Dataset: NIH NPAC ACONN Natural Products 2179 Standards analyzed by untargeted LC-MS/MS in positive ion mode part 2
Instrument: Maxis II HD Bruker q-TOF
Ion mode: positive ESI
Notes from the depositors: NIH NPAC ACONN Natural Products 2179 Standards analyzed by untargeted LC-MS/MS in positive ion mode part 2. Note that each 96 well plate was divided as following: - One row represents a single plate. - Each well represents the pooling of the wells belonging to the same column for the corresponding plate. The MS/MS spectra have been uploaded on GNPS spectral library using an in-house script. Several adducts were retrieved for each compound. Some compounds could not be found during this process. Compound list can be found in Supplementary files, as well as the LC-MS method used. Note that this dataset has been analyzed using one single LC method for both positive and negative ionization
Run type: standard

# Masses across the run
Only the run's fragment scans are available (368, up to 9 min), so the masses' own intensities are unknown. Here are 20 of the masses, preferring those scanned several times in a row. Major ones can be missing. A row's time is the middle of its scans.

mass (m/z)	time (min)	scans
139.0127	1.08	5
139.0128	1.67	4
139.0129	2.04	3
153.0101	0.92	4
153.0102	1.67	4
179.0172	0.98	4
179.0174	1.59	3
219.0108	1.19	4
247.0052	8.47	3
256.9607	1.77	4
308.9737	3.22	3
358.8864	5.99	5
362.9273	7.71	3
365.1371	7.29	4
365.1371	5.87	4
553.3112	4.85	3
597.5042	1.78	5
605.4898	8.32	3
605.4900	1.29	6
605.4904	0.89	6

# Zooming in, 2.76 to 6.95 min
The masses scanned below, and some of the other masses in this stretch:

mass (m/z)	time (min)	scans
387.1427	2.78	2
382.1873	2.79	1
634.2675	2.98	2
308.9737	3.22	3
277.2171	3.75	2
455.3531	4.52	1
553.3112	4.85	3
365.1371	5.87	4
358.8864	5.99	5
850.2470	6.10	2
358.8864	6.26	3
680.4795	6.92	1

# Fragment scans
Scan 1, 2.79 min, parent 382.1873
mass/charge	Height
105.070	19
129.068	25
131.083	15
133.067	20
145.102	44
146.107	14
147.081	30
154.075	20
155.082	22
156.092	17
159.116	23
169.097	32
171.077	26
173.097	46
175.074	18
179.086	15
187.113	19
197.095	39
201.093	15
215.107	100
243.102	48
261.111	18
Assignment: [M+NH4]+ of C19H24O7: C=C(C)C(=O)OC1CC(C)(O)C(=O)CC(O)C(C)=CC2OC(=O)C(=C)C21. Class: Prenol lipids.
Structure candidates for C19H24O7 [M+NH4]+, most likely first:
  C=C(C)C(=O)OC1CC(C)(O)C(=O)CC(O)C(C)=CC2OC(=O)C(=C)C21 1.00
  other 0.00

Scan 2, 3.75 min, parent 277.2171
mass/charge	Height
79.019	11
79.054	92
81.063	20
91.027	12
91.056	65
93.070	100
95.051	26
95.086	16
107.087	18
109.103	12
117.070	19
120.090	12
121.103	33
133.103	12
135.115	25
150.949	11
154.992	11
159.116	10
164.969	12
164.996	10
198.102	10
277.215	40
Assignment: The ion is C18H29O2+.

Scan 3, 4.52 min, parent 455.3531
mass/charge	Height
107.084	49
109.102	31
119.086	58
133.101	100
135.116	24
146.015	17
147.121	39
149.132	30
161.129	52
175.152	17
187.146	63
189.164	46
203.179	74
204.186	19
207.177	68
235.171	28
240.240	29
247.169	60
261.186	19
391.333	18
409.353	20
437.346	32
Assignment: The ion is C30H47O3+. Class: Prenol lipids.

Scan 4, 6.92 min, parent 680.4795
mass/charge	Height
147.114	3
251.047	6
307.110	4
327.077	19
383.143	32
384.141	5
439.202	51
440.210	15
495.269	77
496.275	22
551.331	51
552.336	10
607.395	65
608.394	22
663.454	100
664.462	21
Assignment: The ion is C42H67NO4P+.

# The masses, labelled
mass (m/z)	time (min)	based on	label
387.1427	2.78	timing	probably [M+Na]+ of the molecule that gives 382.1873 (C19H24O7)
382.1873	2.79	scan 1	C=C(C)C(=O)OC1CC(C)(O)C(=O)CC(O)C(C)=CC2OC(=O)C(=C)C21, C19H24O7 [M+NH4]+
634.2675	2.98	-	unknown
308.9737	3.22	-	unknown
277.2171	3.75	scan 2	C18H29O2+
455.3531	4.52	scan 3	C30H47O3+
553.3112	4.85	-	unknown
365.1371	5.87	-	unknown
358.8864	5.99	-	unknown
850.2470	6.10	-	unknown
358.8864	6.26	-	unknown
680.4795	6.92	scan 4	C42H67NO4P+

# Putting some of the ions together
- At 2.79 min, 2 masses probably come from one molecule, C=C(C)C(=O)OC1CC(C)(O)C(=O)CC(O)C(C)=CC2OC(=O)C(=C)C21 (C19H24O7): 382.1873 [M+NH4]+ and 387.1427 [M+Na]+.